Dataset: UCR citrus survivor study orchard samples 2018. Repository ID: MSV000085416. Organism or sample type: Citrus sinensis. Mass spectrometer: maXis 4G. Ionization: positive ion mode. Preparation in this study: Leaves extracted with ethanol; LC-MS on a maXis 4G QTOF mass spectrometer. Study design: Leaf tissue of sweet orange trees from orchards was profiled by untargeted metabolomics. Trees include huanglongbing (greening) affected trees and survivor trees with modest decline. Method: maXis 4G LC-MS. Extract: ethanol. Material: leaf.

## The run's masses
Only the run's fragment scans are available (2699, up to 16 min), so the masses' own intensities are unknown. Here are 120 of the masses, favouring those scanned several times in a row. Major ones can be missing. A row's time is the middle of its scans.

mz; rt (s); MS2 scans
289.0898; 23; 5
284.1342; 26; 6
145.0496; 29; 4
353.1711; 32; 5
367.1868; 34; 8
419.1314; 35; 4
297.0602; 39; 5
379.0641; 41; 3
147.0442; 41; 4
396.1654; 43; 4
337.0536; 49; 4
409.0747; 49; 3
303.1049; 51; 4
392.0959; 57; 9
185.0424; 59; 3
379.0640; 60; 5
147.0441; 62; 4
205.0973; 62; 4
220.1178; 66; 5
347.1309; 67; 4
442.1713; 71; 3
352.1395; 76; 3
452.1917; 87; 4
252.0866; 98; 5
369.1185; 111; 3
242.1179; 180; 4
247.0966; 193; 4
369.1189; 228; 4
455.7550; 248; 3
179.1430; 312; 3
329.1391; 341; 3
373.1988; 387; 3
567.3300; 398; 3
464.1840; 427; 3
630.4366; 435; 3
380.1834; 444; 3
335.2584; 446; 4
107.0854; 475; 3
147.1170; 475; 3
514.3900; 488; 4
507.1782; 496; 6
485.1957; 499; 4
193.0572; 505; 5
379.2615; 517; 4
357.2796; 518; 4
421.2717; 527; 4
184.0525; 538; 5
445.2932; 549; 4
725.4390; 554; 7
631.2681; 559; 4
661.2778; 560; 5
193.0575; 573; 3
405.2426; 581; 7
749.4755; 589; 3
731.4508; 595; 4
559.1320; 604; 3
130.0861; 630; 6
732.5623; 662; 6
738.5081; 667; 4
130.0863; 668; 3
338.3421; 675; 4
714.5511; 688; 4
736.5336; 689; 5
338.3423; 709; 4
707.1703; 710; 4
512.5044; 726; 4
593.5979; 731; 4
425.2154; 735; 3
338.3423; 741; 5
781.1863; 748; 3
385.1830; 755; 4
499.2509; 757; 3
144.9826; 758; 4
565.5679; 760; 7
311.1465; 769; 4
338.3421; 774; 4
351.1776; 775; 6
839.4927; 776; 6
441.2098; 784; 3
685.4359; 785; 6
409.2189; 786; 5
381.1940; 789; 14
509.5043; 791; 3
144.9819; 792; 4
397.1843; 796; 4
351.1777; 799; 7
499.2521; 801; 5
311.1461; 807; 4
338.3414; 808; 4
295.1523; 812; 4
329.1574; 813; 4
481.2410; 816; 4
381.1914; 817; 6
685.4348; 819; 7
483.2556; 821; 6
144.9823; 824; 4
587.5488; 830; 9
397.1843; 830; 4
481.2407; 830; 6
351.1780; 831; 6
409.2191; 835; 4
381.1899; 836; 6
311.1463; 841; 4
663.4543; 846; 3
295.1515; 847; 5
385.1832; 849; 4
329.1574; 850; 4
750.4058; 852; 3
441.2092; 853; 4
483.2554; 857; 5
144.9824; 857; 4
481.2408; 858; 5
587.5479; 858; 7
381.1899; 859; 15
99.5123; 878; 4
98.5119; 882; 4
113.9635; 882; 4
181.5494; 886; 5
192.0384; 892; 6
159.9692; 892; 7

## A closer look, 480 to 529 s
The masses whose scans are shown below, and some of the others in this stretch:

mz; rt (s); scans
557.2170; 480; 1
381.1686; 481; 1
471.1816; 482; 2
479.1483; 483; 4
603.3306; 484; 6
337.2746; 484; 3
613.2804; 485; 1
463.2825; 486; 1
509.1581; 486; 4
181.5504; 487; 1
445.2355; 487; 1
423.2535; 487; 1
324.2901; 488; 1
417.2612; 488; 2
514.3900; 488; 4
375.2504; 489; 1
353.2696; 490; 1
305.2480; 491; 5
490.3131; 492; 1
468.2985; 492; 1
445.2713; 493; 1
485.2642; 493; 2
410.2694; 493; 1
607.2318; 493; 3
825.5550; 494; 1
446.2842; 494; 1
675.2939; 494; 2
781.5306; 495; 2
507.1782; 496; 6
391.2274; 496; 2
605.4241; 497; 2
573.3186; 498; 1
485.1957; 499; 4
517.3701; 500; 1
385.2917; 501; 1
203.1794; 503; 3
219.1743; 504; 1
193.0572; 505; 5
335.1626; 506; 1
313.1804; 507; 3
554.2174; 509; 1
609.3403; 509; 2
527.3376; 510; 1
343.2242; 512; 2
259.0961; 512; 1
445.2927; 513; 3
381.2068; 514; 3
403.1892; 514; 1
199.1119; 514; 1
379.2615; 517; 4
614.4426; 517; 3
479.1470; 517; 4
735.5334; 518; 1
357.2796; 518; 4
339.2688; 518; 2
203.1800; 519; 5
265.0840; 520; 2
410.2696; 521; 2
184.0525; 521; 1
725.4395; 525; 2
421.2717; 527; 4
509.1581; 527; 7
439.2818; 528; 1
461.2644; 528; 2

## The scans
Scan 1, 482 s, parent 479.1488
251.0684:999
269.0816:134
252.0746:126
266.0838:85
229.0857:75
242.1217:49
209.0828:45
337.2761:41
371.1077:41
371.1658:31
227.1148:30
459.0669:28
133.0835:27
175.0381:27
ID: Composition C28H24NaO6+; not identified further. (p = 0.99).
Peaks: 371.1077 = C27H15O2+; 269.0816 = C16H13O4+; 251.0684 = C14H12NaO3+; 229.0857 = C14H13O3+

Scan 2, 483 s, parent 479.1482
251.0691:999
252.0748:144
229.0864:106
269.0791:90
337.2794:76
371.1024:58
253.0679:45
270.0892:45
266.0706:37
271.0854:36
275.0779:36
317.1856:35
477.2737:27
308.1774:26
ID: Composition C28H24NaO6+; not identified further. (p = 0.96).
Peaks: 269.0791 = C14H14NaO4+; 253.0679 = C10H14NaO6+; 251.0691 = C14H12NaO3+; 229.0864 = C14H13O3+

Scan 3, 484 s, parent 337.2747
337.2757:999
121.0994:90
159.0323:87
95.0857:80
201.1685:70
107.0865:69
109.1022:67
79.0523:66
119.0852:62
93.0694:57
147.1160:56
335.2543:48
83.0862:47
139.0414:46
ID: Best ion formula, uncertain: C21H37O3+.

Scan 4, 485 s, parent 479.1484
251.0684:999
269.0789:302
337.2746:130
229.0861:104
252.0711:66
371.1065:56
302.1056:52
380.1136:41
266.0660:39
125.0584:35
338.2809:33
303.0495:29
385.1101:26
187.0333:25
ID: Best ion formula, uncertain: C28H24NaO6+. (p = 0.67).
Peaks: 371.1065 = C27H15O2+; 269.0789 = C14H14NaO4+; 251.0684 = C14H12NaO3+; 229.0861 = C14H13O3+

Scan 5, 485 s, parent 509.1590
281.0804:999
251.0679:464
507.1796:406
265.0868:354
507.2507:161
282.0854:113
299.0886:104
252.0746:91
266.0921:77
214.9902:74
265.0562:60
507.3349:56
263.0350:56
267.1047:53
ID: Reads as metal adduct ion. (p = 0.55)

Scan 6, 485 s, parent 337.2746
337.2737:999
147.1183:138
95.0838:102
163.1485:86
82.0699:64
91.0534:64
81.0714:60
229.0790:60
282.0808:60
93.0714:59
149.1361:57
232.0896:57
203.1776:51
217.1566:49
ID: Best ion formula, uncertain: C21H37O3+.

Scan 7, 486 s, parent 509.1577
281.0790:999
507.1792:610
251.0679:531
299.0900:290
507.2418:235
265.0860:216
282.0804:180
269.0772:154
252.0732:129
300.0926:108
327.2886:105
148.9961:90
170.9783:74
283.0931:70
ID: Reads as metal adduct ion. (p = 0.55)

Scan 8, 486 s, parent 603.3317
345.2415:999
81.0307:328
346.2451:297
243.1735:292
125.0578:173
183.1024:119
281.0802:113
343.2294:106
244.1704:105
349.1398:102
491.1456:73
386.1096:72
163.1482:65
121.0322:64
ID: Small ions: 163.1482 C12H19+. No formula scored well. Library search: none.

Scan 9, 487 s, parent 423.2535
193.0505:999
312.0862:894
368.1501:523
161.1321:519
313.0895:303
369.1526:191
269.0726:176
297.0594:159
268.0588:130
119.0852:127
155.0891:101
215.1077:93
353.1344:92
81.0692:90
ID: Best ion formula, uncertain: C27H35O4+. Much of the strong signal is not assigned to this ion.

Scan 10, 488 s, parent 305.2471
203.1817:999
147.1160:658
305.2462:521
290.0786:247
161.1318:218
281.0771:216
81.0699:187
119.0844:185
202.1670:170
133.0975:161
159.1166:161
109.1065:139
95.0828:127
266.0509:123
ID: Best ion formula, uncertain: C20H33O2+. Much of the strong signal is not assigned to this ion.

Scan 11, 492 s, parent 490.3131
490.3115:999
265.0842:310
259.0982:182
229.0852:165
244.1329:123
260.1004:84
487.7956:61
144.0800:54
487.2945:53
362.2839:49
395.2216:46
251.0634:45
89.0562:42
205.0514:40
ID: No formula scored well. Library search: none.

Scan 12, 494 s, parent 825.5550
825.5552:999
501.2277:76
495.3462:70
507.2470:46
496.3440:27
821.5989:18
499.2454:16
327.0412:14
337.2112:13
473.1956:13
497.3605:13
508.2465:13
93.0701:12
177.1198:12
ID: Small ions: 93.0701 C7H9+. No formula scored well. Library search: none.

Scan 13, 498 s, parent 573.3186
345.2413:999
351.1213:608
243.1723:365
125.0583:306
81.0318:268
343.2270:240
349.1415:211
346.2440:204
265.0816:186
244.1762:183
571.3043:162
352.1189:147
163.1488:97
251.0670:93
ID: Best ion formula, uncertain: C34H46NaO6+. (p = 0.59).
Peaks: 349.1415 = C20H22NaO4+; 343.2270 = C22H31O3+; 251.0670 = C14H12NaO3+; 243.1723 = C15H24NaO+; 163.1488 = C12H19+; 125.0583 = C5H10NaO2+; 81.0318 = C3H6NaO+

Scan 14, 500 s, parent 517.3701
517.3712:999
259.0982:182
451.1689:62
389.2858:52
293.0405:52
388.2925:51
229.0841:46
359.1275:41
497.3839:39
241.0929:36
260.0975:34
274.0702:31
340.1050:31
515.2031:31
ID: No formula scored well. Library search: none.

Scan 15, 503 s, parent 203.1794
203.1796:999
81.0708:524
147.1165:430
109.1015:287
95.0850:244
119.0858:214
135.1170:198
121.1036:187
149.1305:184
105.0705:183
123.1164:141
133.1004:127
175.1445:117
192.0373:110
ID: Composition C15H23+; not identified further. (p = 1.00).
Peaks: 203.1796 = precursor; 147.1165 = C11H15+ loss of C4H8; 135.1170 = C10H15+ loss of C5H8; 133.1004 = C10H13+ loss of C5H10; 123.1164 = C9H15+ loss of C6H8; 119.0858 = C9H11+ loss of C6H12; 109.1015 = C8H13+ loss of C7H10; 105.0705 = C8H9+ loss of C7H14; 95.0850 = C7H11+ loss of C8H12; 81.0708 = C6H9+ loss of C9H14

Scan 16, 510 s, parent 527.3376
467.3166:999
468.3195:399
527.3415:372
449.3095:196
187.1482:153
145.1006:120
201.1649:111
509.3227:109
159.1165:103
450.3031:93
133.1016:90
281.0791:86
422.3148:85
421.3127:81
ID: Ion C32H47O6+, likely [M+H]+ of C32H46O6; structure open. (p = 0.73).
Peaks: 527.3415 = precursor; 467.3166 = C30H43O4+ loss of C2H4O2; 201.1649 = C15H21+; 187.1482 = C14H19+; 159.1165 = C12H15+; 145.1006 = C11H13+; 133.1016 = C10H13+

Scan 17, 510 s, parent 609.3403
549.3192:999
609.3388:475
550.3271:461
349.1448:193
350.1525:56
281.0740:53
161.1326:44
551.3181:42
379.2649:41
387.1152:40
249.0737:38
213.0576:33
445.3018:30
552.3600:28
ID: Ion C34H50NaO8+, likely [M+Na]+ of C34H50O8; structure open. (p = 0.80).
Peaks: 609.3388 = precursor; 549.3192 = C32H46NaO6+ loss of C2H4O2; 379.2649 = C26H35O2+; 161.1326 = C12H17+

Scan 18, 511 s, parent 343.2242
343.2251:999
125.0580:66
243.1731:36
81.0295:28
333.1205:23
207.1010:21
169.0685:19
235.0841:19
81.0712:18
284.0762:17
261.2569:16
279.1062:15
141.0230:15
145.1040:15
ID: Best ion formula, uncertain: C20H32NaO3+.

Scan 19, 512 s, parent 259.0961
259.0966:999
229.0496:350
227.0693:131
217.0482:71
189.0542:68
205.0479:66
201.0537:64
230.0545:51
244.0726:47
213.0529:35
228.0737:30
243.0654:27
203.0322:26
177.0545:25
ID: Ion C15H15O4+, likely [M+H]+ of C15H14O4; structure open. (p = 0.90). Class: Coumarins and derivatives.
Structure candidates for C15H14O4 [M+H]+, most likely first: 0.24 Xanthoxyletin, COc1c2c(cc3oc(=O)ccc13)OC(C)(C)C=C2; 0.07 5-Methoxyseselin, COc1cc2c(c3oc(=O)ccc13)C=CC(C)(C)O2; 0.69 something else
Peaks: 259.0966 = precursor; 244.0726 = C14H12O4+•; 243.0654 = C14H11O4+ loss of CH4; 229.0496 = C13H9O4+ loss of C2H6; 227.0693 = C14H11O3+ loss of CH4O; 189.0542 = C11H9O3+ loss of C4H6O; 177.0545 = C10H9O3+ loss of C5H6O

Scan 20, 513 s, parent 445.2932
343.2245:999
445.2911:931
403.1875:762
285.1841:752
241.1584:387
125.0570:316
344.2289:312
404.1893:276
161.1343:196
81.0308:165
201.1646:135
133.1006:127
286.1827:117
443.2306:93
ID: Ion C25H42NaO5+, likely [M+Na]+ of C25H42O5; structure open. (p = 0.93). Class: Prenol lipids.
Peaks: 445.2911 = precursor; 343.2245 = C20H32NaO3+ loss of C5H10O2; 285.1841 = C17H26NaO2+ loss of C8H16O3; 241.1584 = C17H21O+; 201.1646 = C15H21+; 133.1006 = C10H13+; 125.0570 = C5H10NaO2+; 81.0308 = C3H6NaO+

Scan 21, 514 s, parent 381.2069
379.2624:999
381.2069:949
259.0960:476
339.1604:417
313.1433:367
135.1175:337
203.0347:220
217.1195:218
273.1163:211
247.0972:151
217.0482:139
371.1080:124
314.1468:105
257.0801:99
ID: Ion C24H29O4+, likely [M+H]+ of C24H28O4; structure open. (p = 0.74).
Peaks: 381.2069 = precursor; 339.1604 = C21H23O4+ loss of C3H6; 313.1433 = C19H21O4+ loss of C5H8; 259.0960 = C15H15O4+ loss of C9H14; 257.0801 = C15H13O4+ loss of C9H16; 247.0972 = C14H15O4+ loss of C10H14; 203.0347 = C11H7O4+ loss of C13H22; 135.1175 = C10H15+

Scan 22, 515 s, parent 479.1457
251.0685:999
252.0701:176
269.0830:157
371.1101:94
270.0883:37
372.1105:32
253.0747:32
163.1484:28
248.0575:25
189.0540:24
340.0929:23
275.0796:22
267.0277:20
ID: Composition C28H24NaO6+; not identified further. (p = 0.92).
Peaks: 251.0685 = C14H12NaO3+

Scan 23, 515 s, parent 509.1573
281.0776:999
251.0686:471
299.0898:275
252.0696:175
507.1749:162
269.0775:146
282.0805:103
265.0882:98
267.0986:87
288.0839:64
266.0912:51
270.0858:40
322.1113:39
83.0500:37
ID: Reads as metal adduct ion. (p = 0.55)

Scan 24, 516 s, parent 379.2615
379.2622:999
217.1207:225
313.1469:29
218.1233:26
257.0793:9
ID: Composition C24H36NaO2+; not identified further. This ion alone may not settle the call. (p = 0.98).
Peaks: 379.2622 = precursor; 217.1207 = C12H18NaO2+ loss of C12H18

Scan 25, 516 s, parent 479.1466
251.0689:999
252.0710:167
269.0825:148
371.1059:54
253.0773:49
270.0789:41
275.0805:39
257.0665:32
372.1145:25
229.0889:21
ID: Best ion formula, uncertain: C28H24NaO6+. This scan alone may not settle the call. (p = 0.78).
Peaks: 251.0689 = C14H12NaO3+

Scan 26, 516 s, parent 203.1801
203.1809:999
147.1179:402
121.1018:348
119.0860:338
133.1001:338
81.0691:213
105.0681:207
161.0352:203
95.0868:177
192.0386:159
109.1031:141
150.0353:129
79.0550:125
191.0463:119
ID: Composition C15H23+; not identified further.

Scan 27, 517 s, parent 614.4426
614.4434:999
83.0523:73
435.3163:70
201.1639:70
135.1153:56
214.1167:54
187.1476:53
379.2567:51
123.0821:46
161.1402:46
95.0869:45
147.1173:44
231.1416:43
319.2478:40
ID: Best ion formula, uncertain: C37H60NO6+. This scan alone may not settle the call.

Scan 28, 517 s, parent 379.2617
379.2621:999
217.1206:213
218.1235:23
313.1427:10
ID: Composition C24H36NaO2+; not identified further. This ion alone may not settle the call. (p = 0.98).
Peaks: 379.2621 = precursor; 217.1206 = C12H18NaO2+ loss of C12H18

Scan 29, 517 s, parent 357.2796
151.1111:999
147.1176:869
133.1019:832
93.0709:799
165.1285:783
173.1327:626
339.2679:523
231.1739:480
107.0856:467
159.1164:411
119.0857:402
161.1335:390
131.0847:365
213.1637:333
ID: Composition C24H37O2+; not identified further. (p = 1.00).
Peaks: 339.2679 = C24H35O+ loss of H2O; 231.1739 = C16H23O+ loss of C8H14O; 213.1637 = C16H21+ loss of C8H16O2; 173.1327 = C13H17+ loss of C11H20O2; 161.1335 = C12H17+ loss of C12H20O2; 159.1164 = C12H15+ loss of C12H22O2; 151.1111 = C10H15O+; 147.1176 = C11H15+; 133.1019 = C10H13+; 131.0847 = C10H11+; 119.0857 = C9H11+; 107.0856 = C8H11+

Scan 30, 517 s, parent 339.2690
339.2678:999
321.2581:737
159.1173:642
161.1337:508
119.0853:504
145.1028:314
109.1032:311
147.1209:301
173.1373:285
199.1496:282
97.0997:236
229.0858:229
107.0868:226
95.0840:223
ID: Best ion formula, uncertain: C24H35O+.

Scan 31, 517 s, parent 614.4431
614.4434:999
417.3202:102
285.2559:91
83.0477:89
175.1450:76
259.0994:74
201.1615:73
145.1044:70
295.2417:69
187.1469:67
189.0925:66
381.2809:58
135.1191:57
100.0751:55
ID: Best ion formula, uncertain: C37H60NO6+. This scan alone may not settle the call.

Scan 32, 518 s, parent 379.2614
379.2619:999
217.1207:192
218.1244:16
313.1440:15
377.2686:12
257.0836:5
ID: Composition C24H36NaO2+; not identified further. This ion alone may not settle the call. (p = 0.98).
Peaks: 379.2619 = precursor; 217.1207 = C12H18NaO2+ loss of C12H18

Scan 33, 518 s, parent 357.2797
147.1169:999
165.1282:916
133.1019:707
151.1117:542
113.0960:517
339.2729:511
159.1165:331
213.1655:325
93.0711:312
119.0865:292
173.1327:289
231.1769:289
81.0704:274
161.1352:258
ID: Composition C24H37O2+; not identified further. (p = 1.00).
Peaks: 173.1327 = C13H17+ loss of C11H20O2; 165.1282 = C11H17O+ loss of C13H20O; 159.1165 = C12H15+ loss of C12H22O2; 151.1117 = C10H15O+; 147.1169 = C11H15+; 133.1019 = C10H13+; 119.0865 = C9H11+; 113.0960 = C7H13O+; 81.0704 = C6H9+

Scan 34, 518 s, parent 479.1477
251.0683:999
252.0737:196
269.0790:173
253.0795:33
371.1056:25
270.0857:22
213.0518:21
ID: Composition C28H24NaO6+; not identified further. (p = 0.99). Class: Coumarins and derivatives.
Peaks: 269.0790 = C14H14NaO4+; 251.0683 = C14H12NaO3+

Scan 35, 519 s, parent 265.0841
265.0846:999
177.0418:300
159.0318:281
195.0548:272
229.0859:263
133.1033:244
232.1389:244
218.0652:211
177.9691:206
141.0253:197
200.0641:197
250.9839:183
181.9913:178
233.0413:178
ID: Composition C15H14NaO3+; not identified further. This ion alone may not settle the call. Much of the strong signal is not assigned to this ion.

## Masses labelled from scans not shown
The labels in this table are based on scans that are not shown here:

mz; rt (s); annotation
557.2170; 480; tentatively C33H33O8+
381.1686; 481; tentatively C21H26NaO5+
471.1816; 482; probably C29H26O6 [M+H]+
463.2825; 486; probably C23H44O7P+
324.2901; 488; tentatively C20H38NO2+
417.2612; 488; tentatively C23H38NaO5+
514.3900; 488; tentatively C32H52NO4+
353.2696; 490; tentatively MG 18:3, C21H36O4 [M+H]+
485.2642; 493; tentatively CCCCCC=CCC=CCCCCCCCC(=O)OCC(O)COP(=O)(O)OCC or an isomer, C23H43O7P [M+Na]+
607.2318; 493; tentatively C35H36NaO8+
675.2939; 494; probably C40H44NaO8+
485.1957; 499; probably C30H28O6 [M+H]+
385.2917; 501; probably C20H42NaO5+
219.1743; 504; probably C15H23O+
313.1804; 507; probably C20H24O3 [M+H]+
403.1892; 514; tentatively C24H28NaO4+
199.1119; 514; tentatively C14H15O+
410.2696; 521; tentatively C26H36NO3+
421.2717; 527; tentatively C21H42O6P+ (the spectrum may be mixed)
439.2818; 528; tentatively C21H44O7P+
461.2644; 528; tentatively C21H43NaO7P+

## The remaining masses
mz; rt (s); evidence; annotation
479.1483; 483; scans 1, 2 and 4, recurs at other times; C28H24NaO6+ (perhaps background, or a peak's tail)
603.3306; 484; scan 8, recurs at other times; not assigned (perhaps background, or a peak's tail)
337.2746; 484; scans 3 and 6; tentatively C21H37O3+
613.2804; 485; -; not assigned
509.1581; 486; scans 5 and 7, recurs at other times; probably a metal adduct ion (perhaps background, or a peak's tail)
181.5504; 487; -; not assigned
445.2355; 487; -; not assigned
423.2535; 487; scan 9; tentatively C27H35O4+ (the spectrum may be mixed)
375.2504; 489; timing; probably [M+Na]+ of the molecule that gives 353.2696 (tentatively MG 18:3)
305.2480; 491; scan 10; tentatively C20H33O2+ (the spectrum may be mixed)
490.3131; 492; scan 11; not assigned
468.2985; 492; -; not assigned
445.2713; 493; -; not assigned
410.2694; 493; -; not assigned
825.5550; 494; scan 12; not assigned
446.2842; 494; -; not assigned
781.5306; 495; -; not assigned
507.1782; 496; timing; probably [M+Na]+ of the molecule that gives 485.1957 (C30H28O6)
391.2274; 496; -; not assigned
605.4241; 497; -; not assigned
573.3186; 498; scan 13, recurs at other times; tentatively C34H46NaO6+ (perhaps background, or a peak's tail)
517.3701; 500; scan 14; not assigned
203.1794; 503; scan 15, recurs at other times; C15H23+ (perhaps background, or a peak's tail)
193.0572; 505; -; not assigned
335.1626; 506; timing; probably [M+Na]+ of the molecule that gives 313.1804 (C20H24O3)
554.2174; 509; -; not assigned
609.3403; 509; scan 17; probably C34H50O8 [M+Na]+
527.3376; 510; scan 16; probably C32H46O6 [M+H]+
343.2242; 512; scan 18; tentatively C20H32NaO3+
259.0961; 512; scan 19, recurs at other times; probably C15H14O4 [M+H]+ (perhaps background, or a peak's tail)
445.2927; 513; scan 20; probably C25H42O5 [M+Na]+
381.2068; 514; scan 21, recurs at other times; probably C24H28O4 [M+H]+ (perhaps background, or a peak's tail)
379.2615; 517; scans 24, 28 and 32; probably C24H36NaO2+
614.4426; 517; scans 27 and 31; tentatively C37H60NO6+
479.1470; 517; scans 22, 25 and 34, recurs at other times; C28H24NaO6+ (perhaps background, or a peak's tail)
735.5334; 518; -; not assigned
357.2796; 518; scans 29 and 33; C24H37O2+
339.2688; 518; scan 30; tentatively C24H35O+
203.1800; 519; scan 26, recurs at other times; probably C15H23+ (perhaps background, or a peak's tail)
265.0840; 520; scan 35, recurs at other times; probably C15H14NaO3+ (the spectrum may be mixed) (perhaps background, or a peak's tail)
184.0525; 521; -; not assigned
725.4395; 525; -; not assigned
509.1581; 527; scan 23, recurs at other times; probably a metal adduct ion (perhaps background, or a peak's tail)

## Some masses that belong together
- At 490 s, 2 masses probably come from one molecule, tentatively MG 18:3 (C21H36O4): 353.2696 [M+H]+ and 375.2504 [M+Na]+.
- At 499 s, 2 masses probably come from one molecule, C30H28O6: 485.1957 [M+H]+ and 507.1782 [M+Na]+.
- At 507 s, 2 masses probably come from one molecule, C20H24O3: 313.1804 [M+H]+ and 335.1626 [M+Na]+.